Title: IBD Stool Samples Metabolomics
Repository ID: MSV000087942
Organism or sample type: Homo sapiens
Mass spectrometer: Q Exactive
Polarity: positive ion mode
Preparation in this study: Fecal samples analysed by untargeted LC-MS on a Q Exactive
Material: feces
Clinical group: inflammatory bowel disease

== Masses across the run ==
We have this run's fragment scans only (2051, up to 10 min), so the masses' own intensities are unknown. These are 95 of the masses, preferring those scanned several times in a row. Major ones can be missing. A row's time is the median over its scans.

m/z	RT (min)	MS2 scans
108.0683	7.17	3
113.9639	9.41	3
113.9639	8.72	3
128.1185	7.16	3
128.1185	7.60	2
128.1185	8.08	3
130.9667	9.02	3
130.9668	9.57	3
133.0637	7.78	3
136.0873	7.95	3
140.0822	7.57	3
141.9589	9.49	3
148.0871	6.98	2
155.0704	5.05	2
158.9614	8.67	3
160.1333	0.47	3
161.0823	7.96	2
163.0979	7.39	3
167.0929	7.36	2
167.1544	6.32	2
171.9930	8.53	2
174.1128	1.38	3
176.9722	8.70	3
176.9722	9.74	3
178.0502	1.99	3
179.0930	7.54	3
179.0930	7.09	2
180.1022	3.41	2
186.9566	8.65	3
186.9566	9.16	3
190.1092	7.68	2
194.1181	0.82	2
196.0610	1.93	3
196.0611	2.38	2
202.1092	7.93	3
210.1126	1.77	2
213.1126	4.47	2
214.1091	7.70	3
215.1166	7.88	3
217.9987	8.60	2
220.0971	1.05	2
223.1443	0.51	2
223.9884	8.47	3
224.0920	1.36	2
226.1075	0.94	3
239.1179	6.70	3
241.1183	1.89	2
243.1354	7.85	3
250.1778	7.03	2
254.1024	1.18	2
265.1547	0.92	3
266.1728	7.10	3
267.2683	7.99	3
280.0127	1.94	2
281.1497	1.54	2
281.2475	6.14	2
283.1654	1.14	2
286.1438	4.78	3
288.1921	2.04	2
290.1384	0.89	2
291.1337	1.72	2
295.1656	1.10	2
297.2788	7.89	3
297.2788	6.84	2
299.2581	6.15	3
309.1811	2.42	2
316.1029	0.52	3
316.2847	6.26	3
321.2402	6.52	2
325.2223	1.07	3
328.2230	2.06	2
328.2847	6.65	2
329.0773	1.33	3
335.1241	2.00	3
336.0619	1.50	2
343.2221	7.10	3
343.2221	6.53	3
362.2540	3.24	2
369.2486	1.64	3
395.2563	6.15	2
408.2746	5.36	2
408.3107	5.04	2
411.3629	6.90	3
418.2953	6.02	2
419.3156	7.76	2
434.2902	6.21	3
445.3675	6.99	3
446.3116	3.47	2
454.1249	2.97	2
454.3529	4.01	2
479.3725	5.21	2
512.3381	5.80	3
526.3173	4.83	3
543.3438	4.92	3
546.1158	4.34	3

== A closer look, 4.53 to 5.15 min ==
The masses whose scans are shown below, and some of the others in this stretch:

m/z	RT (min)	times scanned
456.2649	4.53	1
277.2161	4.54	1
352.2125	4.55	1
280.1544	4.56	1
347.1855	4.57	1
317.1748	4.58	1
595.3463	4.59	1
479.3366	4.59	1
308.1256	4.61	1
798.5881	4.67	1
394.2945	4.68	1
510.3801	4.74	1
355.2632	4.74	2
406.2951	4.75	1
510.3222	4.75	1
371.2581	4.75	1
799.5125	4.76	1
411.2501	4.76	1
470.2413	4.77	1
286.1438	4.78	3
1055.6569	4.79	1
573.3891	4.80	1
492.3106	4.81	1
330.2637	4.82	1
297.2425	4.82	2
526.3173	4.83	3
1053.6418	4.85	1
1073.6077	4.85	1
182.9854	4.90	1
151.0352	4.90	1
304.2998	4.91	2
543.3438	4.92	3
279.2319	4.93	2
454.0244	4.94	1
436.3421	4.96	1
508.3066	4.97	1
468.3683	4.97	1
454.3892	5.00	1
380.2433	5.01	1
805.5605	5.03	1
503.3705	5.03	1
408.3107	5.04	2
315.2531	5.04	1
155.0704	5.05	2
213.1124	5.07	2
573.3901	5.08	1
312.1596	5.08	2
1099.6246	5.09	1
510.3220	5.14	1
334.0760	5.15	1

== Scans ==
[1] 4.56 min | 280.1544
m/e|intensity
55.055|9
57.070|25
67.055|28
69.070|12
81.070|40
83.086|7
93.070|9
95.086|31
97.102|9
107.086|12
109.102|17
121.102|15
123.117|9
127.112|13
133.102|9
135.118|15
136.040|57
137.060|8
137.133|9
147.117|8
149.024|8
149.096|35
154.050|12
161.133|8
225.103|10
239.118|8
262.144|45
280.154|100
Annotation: Ion formula C15H22NO4+; adduct and structure open. Likely class: Benzene and substituted derivatives.
Peak assignments:
- 280.154 precursor
- 262.144 C15H20NO3+
- 161.133 C12H17+
- 154.050 C7H8NO3+
- 149.096 C10H13O+
- 149.024 C8H5O3+
- 147.117 C11H15+
- 137.133 C10H17+
- 137.060 C8H9O2+
- 136.040 C7H6NO2+
- 135.118 C10H15+
- 133.102 C10H13+
- 127.112 C8H15O+
- 123.117 C9H15+
- 121.102 C9H13+
- 109.102 C8H13+
- 107.086 C8H11+
- 97.102 C7H13+
- 95.086 C7H11+
- 93.070 C7H9+
- 83.086 C6H11+
- 81.070 C6H9+
- 69.070 C5H9+
- 67.055 C5H7+
- 57.070 C4H9+
- 55.055 C4H7+

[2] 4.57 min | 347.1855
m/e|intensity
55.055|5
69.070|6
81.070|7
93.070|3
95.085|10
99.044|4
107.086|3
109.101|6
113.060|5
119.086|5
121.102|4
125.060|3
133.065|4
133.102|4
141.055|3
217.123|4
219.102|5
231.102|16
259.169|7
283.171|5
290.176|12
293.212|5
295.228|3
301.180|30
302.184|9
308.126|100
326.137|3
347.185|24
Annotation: Ion formula C20H27O5+; adduct and structure open. Much of the strong signal is not assigned to this ion.

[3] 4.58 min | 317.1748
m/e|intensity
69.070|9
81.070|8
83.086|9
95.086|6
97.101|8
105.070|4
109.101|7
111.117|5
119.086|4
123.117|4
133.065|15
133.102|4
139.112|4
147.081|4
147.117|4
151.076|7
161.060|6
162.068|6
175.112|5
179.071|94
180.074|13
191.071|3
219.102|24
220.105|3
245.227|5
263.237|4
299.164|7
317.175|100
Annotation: Ion formula C19H25O4+; adduct and structure open.
Peak assignments:
- 317.175 precursor
- 299.164 C19H23O3+
- 219.102 C13H15O3+
- 179.071 C10H11O3+
- 175.112 C12H15O+
- 161.060 C10H9O2+
- 151.076 C9H11O2+
- 147.117 C11H15+
- 133.065 C9H9O+
- 119.086 C9H11+
- 111.117 C8H15+
- 109.101 C8H13+
- 105.070 C8H9+
- 97.101 C7H13+
- 95.086 C7H11+
- 83.086 C6H11+
- 81.070 C6H9+
- 69.070 C5H9+

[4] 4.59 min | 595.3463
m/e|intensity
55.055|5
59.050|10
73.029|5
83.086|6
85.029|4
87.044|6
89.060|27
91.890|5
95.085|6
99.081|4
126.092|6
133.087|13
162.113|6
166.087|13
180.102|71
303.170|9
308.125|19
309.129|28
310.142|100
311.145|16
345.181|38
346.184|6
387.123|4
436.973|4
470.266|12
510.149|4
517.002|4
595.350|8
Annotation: Small ions: 166.087 C9H12NO2+, 162.113 C7H16NO3+, 133.087 C6H13O3+, 126.092 C7H12NO+, 95.085 C7H11+, 89.060 C4H9O2+, 87.044 C4H7O2+, 83.086 C6H11+, 59.050 C3H7O+, 55.055 C4H7+. Often a marker: 89.060 (polyethylene glycol unit); isomers are possible.

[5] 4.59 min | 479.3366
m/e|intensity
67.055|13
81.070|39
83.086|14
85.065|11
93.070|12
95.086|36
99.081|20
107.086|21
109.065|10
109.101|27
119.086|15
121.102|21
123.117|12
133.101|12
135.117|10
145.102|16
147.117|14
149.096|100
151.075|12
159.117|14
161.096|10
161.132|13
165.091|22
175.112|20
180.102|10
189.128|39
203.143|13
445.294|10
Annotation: Ion formula C28H47O6+; adduct and structure open.
Peak assignments:
- 445.294 C27H41O5+
- 203.143 C14H19O+
- 189.128 C13H17O+
- 175.112 C12H15O+
- 165.091 C10H13O2+
- 161.132 C12H17+
- 161.096 C11H13O+
- 159.117 C12H15+
- 151.075 C9H11O2+
- 149.096 C10H13O+
- 147.117 C11H15+
- 145.102 C11H13+
- 135.117 C10H15+
- 133.101 C10H13+
- 123.117 C9H15+
- 121.102 C9H13+
- 119.086 C9H11+
- 109.101 C8H13+
- 109.065 C7H9O+
- 107.086 C8H11+
- 99.081 C6H11O+
- 95.086 C7H11+
- 93.070 C7H9+
- 85.065 C5H9O+
- 83.086 C6H11+
- 81.070 C6H9+
- 67.055 C5H7+

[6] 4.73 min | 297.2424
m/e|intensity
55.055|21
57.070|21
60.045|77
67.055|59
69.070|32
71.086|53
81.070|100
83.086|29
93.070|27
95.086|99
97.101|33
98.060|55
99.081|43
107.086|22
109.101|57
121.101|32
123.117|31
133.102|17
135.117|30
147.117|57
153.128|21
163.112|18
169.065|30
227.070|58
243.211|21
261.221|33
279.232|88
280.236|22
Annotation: A weak lead: FA 18:2;O, C18H32O3, [M+H]+.
Peak assignments:
- 279.232 C18H31O2+
- 261.221 C18H29O+
- 243.211 C18H27+
- 163.112 C11H15O+
- 153.128 C10H17O+
- 147.117 C11H15+
- 135.117 C10H15+
- 133.102 C10H13+
- 123.117 C9H15+
- 121.101 C9H13+
- 109.101 C8H13+
- 107.086 C8H11+
- 99.081 C6H11O+
- 97.101 C7H13+
- 95.086 C7H11+
- 93.070 C7H9+
- 83.086 C6H11+
- 81.070 C6H9+
- 71.086 C5H11+
- 69.070 C5H9+
- 67.055 C5H7+
- 57.070 C4H9+
- 55.055 C4H7+

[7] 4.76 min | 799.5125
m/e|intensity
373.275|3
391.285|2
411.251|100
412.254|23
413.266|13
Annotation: Ion formula C48H72NaO8+; adduct and structure open.
Peak assignments:
- 413.266 C24H38NaO4+
- 411.251 C24H36NaO4+

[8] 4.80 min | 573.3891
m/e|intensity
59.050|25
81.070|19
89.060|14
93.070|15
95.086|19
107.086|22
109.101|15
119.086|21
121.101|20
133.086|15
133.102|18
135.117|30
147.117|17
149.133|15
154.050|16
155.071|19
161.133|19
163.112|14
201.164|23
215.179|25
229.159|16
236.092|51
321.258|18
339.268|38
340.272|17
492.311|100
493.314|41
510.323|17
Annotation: Likely formula C33H49NO6 ([M+NH4]+, ion C33H53N2O6+). Likely class: Steroids and steroid derivatives.
Peak assignments:
- 510.323 C31H44NO5+
- 492.311 C31H42NO4+
- 339.268 C24H35O+
- 321.258 C24H33+
- 236.092 C12H14NO4+
- 229.159 C16H21O+
- 215.179 C16H23+
- 201.164 C15H21+
- 163.112 C11H15O+
- 161.133 C12H17+
- 155.071 C8H11O3+
- 154.050 C7H8NO3+
- 149.133 C11H17+
- 147.117 C11H15+
- 135.117 C10H15+
- 133.102 C10H13+
- 121.101 C9H13+
- 119.086 C9H11+
- 109.101 C8H13+
- 107.086 C8H11+
- 95.086 C7H11+
- 93.070 C7H9+
- 81.070 C6H9+
- 59.050 C3H7O+

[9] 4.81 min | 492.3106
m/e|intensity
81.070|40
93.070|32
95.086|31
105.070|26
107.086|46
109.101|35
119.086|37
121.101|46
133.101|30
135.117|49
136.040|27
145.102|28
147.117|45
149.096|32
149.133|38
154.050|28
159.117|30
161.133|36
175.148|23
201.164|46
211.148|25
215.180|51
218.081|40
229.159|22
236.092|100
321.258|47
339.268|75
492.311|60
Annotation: Likely formula C31H45NO6 ([M+H-2H2O]+, ion C31H42NO4+). Likely class: Steroids and steroid derivatives.
Structure candidates for C31H45NO6 [M+H-2H2O]+, most likely first:
- CC(CCC(=O)Nc1ccc(O)c(C(=O)O)c1)C1CCC2C3CCC4CC(O)CCC4(C)C3CC(O)C12C (in silico) 0.12
- CC(CCC(=O)Nc1ccc(O)c(C(=O)O)c1)C1CCC2C3C(O)CC4CC(O)CCC4(C)C3CCC12C 0.05
- none of these 0.83
Peak assignments:
- 492.311 precursor
- 339.268 C24H35O+
- 321.258 C24H33+
- 236.092 C12H14NO4+
- 229.159 C16H21O+
- 218.081 C12H12NO3+
- 215.180 C16H23+
- 211.148 C16H19+
- 201.164 C15H21+
- 175.148 C13H19+
- 161.133 C12H17+
- 159.117 C12H15+
- 154.050 C7H8NO3+
- 149.133 C11H17+
- 149.096 C10H13O+
- 147.117 C11H15+
- 145.102 C11H13+
- 136.040 C7H6NO2+
- 135.117 C10H15+
- 133.101 C10H13+
- 121.101 C9H13+
- 119.086 C9H11+
- 109.101 C8H13+
- 107.086 C8H11+
- 105.070 C8H9+
- 95.086 C7H11+
- 93.070 C7H9+
- 81.070 C6H9+

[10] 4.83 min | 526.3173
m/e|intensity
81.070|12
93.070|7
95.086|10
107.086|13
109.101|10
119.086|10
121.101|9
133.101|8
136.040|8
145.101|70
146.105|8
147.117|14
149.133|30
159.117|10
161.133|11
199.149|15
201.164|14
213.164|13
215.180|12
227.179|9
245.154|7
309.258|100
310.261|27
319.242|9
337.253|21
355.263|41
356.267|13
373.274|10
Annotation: Likely formula C31H45NO7 ([M+H-H2O]+, ion C31H44NO6+). A better scan would help confirm this.
Structure candidates for C31H45NO7 [M+H-H2O]+, most likely first:
- CC(CCC(=O)Nc1ccc(O)c(C(=O)O)c1)C1CCC2C3C(O)CC4CC(O)CCC4(C)C3CC(O)C12C (in silico) 0.14
- none of these 0.86
Peak assignments:
- 373.274 C24H37O3+
- 355.263 C24H35O2+
- 337.253 C24H33O+
- 319.242 C24H31+
- 309.258 C23H33+
- 245.154 C16H21O2+
- 227.179 C17H23+
- 215.180 C16H23+
- 213.164 C16H21+
- 201.164 C15H21+
- 199.149 C15H19+
- 161.133 C12H17+
- 159.117 C12H15+
- 149.133 C11H17+
- 147.117 C11H15+
- 145.101 C11H13+
- 136.040 C7H6NO2+
- 133.101 C10H13+
- 121.101 C9H13+
- 119.086 C9H11+
- 109.101 C8H13+
- 107.086 C8H11+
- 95.086 C7H11+
- 93.070 C7H9+
- 81.070 C6H9+

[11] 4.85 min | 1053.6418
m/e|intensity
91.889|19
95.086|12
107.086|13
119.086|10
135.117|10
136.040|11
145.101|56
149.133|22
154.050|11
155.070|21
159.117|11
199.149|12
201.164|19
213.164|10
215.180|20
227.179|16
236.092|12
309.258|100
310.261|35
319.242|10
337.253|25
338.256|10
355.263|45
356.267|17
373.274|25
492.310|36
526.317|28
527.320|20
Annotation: Small ions: 159.117 C12H15+, 155.070 C8H11O3+, 154.050 C7H8NO3+, 149.133 C11H17+, 145.101 C11H13+, 135.117 C10H15+, 119.086 C9H11+, 107.086 C8H11+, 95.086 C7H11+.

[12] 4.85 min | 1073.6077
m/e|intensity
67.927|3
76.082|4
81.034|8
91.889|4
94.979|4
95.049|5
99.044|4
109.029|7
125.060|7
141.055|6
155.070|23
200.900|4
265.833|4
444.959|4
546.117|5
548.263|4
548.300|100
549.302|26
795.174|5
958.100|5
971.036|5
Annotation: Small ions: 155.070 C8H11O3+, 141.055 C7H9O3+, 125.060 C7H9O2+, 109.029 C6H5O2+, 81.034 C5H5O+.

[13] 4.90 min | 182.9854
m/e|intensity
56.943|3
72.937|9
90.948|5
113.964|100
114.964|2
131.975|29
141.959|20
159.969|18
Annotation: Likely inorganic or metal-containing ion.

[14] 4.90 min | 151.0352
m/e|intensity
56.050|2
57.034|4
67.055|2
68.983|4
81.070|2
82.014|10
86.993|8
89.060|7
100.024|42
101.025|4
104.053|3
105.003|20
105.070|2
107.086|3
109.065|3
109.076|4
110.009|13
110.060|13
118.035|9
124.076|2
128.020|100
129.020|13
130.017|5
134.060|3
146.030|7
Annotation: Probably not a sample metabolite as such: magnesium adduct ion, MgC5H7N2O2+.

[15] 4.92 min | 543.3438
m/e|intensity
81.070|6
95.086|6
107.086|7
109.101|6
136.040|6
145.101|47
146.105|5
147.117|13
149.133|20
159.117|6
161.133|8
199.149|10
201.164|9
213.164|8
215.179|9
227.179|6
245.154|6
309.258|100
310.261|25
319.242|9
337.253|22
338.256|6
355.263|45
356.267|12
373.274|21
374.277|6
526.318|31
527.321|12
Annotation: Ion formula probably C31H47N2O6+.
Structure candidates for C31H43NO6 [M+NH4]+, most likely first:
- Cc1ccc(OC(=O)CCC(C)C2CCC3C4CCC5CC(O)CCC5(C)C4CC(=O)C23C)c([N+](=O)[O-])c1 (in silico) 0.06
- CC(CCC(=O)Nc1ccc(O)c(C(=O)O)c1)C1CCC2C3CCC4CC(O)CCC4(C)C3CC(=O)C12C (in silico) 0.04
- none of these 0.90
Peak assignments:
- 526.318 C31H44NO6+
- 373.274 C24H37O3+
- 355.263 C24H35O2+
- 337.253 C24H33O+
- 319.242 C24H31+
- 309.258 C23H33+
- 245.154 C16H21O2+
- 227.179 C17H23+
- 215.179 C16H23+
- 213.164 C16H21+
- 201.164 C15H21+
- 199.149 C15H19+
- 161.133 C12H17+
- 159.117 C12H15+
- 149.133 C11H17+
- 147.117 C11H15+
- 145.101 C11H13+
- 136.040 C7H6NO2+
- 109.101 C8H13+
- 107.086 C8H11+
- 95.086 C7H11+
- 81.070 C6H9+

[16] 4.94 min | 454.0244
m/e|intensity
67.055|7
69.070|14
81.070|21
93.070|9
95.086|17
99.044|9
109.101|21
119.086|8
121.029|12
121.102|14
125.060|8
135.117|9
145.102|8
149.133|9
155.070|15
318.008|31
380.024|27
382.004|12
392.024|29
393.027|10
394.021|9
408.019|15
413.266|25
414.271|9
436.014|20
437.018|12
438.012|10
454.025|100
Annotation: Mass differences fit H2O to 436.014, CH2O2 to 408.019, C2H2O3 to 380.024. Formula candidates: C17H17BrN3O7+ 0.63. If right, neutral C17H16BrN3O7, [M+H]+. Assuming C17H17BrN3O7+: fragment formulas: 436.014 C17H15BrN3O6+, 408.019 C16H15BrN3O5+, 392.024 C16H15BrN3O4+, 382.004 C14H13BrN3O5+, 380.024 C15H15BrN3O4+, 318.008 C10H13BrN3O4+, 155.070 C8H11O3+, 145.102 C11H13+, 125.060 C7H9O2+, 121.102 C9H13+, 121.029 C7H5O2+, 119.086 C9H11+, 109.101 C8H13+, 99.044 C5H7O2+, 95.086 C7H11+, 93.070 C7H9+, 81.070 C6H9+, 69.070 C5H9+, 67.055 C5H7+.

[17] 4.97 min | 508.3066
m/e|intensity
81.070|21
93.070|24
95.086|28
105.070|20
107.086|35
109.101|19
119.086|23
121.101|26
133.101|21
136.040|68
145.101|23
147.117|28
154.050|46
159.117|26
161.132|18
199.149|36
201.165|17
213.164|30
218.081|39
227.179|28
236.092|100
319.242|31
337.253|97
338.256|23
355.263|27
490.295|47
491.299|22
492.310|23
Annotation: Ion formula C31H42NO5+; adduct and structure open. Likely class: Steroids and steroid derivatives.
Peak assignments:
- 490.295 C31H40NO4+
- 355.263 C24H35O2+
- 337.253 C24H33O+
- 319.242 C24H31+
- 236.092 C12H14NO4+
- 227.179 C17H23+
- 218.081 C12H12NO3+
- 213.164 C16H21+
- 201.165 C15H21+
- 199.149 C15H19+
- 161.132 C12H17+
- 159.117 C12H15+
- 154.050 C7H8NO3+
- 147.117 C11H15+
- 145.101 C11H13+
- 136.040 C7H6NO2+
- 133.101 C10H13+
- 121.101 C9H13+
- 119.086 C9H11+
- 109.101 C8H13+
- 107.086 C8H11+
- 105.070 C8H9+
- 95.086 C7H11+
- 93.070 C7H9+
- 81.070 C6H9+

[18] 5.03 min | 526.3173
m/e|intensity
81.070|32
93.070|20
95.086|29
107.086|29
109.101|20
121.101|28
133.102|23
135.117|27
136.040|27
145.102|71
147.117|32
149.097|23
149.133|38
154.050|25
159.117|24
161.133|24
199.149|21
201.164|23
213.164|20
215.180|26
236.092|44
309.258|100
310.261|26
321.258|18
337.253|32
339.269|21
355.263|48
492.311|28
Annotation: Ion formula probably C31H44NO6+. This ion alone may not settle the call.
Peak assignments:
- 355.263 C24H35O2+
- 339.269 C24H35O+
- 337.253 C24H33O+
- 321.258 C24H33+
- 309.258 C23H33+
- 236.092 C12H14NO4+
- 215.180 C16H23+
- 213.164 C16H21+
- 201.164 C15H21+
- 199.149 C15H19+
- 161.133 C12H17+
- 159.117 C12H15+
- 154.050 C7H8NO3+
- 149.133 C11H17+
- 149.097 C10H13O+
- 147.117 C11H15+
- 145.102 C11H13+
- 136.040 C7H6NO2+
- 135.117 C10H15+
- 133.102 C10H13+
- 121.101 C9H13+
- 109.101 C8H13+
- 107.086 C8H11+
- 95.086 C7H11+
- 93.070 C7H9+
- 81.070 C6H9+

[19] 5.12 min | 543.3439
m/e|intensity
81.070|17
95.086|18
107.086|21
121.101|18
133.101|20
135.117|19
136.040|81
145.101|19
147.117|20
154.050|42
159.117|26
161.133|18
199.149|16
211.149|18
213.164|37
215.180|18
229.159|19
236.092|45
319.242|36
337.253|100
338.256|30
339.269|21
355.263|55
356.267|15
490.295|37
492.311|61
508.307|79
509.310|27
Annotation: Mass differences fit H2O + NH3 to 508.307. Small ions: 161.133 C12H17+, 159.117 C12H15+, 154.050 C7H8NO3+, 147.117 C11H15+, 145.101 C11H13+, 135.117 C10H15+, 133.101 C10H13+, 121.101 C9H13+, 107.086 C8H11+, 95.086 C7H11+, 81.070 C6H9+. Formula candidates: C31H47N2O6+ 0.24.

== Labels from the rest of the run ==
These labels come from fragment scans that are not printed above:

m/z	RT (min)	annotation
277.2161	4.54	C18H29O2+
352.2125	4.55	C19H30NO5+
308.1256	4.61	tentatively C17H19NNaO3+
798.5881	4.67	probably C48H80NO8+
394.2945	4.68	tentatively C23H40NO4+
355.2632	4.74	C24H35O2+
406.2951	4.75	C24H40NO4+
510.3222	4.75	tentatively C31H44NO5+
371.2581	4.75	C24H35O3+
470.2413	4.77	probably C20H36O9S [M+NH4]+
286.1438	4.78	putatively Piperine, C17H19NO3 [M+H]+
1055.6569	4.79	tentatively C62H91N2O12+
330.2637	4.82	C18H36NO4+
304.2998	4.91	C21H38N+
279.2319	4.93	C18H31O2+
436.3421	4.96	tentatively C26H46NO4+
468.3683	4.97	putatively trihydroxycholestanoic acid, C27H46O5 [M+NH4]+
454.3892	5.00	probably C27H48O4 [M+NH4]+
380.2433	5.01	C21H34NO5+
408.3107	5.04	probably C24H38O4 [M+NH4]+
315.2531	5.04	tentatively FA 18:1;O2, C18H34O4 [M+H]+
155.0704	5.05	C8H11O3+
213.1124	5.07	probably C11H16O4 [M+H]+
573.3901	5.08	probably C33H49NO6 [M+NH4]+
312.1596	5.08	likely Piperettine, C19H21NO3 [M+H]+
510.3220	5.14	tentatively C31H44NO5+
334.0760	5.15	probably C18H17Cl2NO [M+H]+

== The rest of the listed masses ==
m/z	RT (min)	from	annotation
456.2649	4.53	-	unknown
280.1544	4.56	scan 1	C15H22NO4+
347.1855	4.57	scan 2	probably C20H27O5+ (the spectrum may be mixed)
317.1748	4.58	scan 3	C19H25O4+
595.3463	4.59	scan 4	unknown
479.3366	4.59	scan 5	C28H47O6+
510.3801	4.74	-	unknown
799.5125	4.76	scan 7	C48H72NaO8+
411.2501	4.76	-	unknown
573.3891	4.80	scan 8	probably C33H49NO6 [M+NH4]+
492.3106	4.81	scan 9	probably C31H45NO6 [M+H-2H2O]+
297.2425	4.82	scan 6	tentatively FA 18:2;O, C18H32O3 [M+H]+
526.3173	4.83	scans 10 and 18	probably C31H45NO7 [M+H-H2O]+
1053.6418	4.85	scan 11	unknown
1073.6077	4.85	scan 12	unknown
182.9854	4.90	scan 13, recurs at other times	probably an inorganic or metal-containing ion (perhaps background, or a peak's tail)
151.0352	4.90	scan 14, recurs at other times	probably a magnesium adduct ion (perhaps background, or a peak's tail)
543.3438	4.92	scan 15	tentatively C31H47N2O6+
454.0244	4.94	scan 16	unknown
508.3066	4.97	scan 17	C31H42NO5+
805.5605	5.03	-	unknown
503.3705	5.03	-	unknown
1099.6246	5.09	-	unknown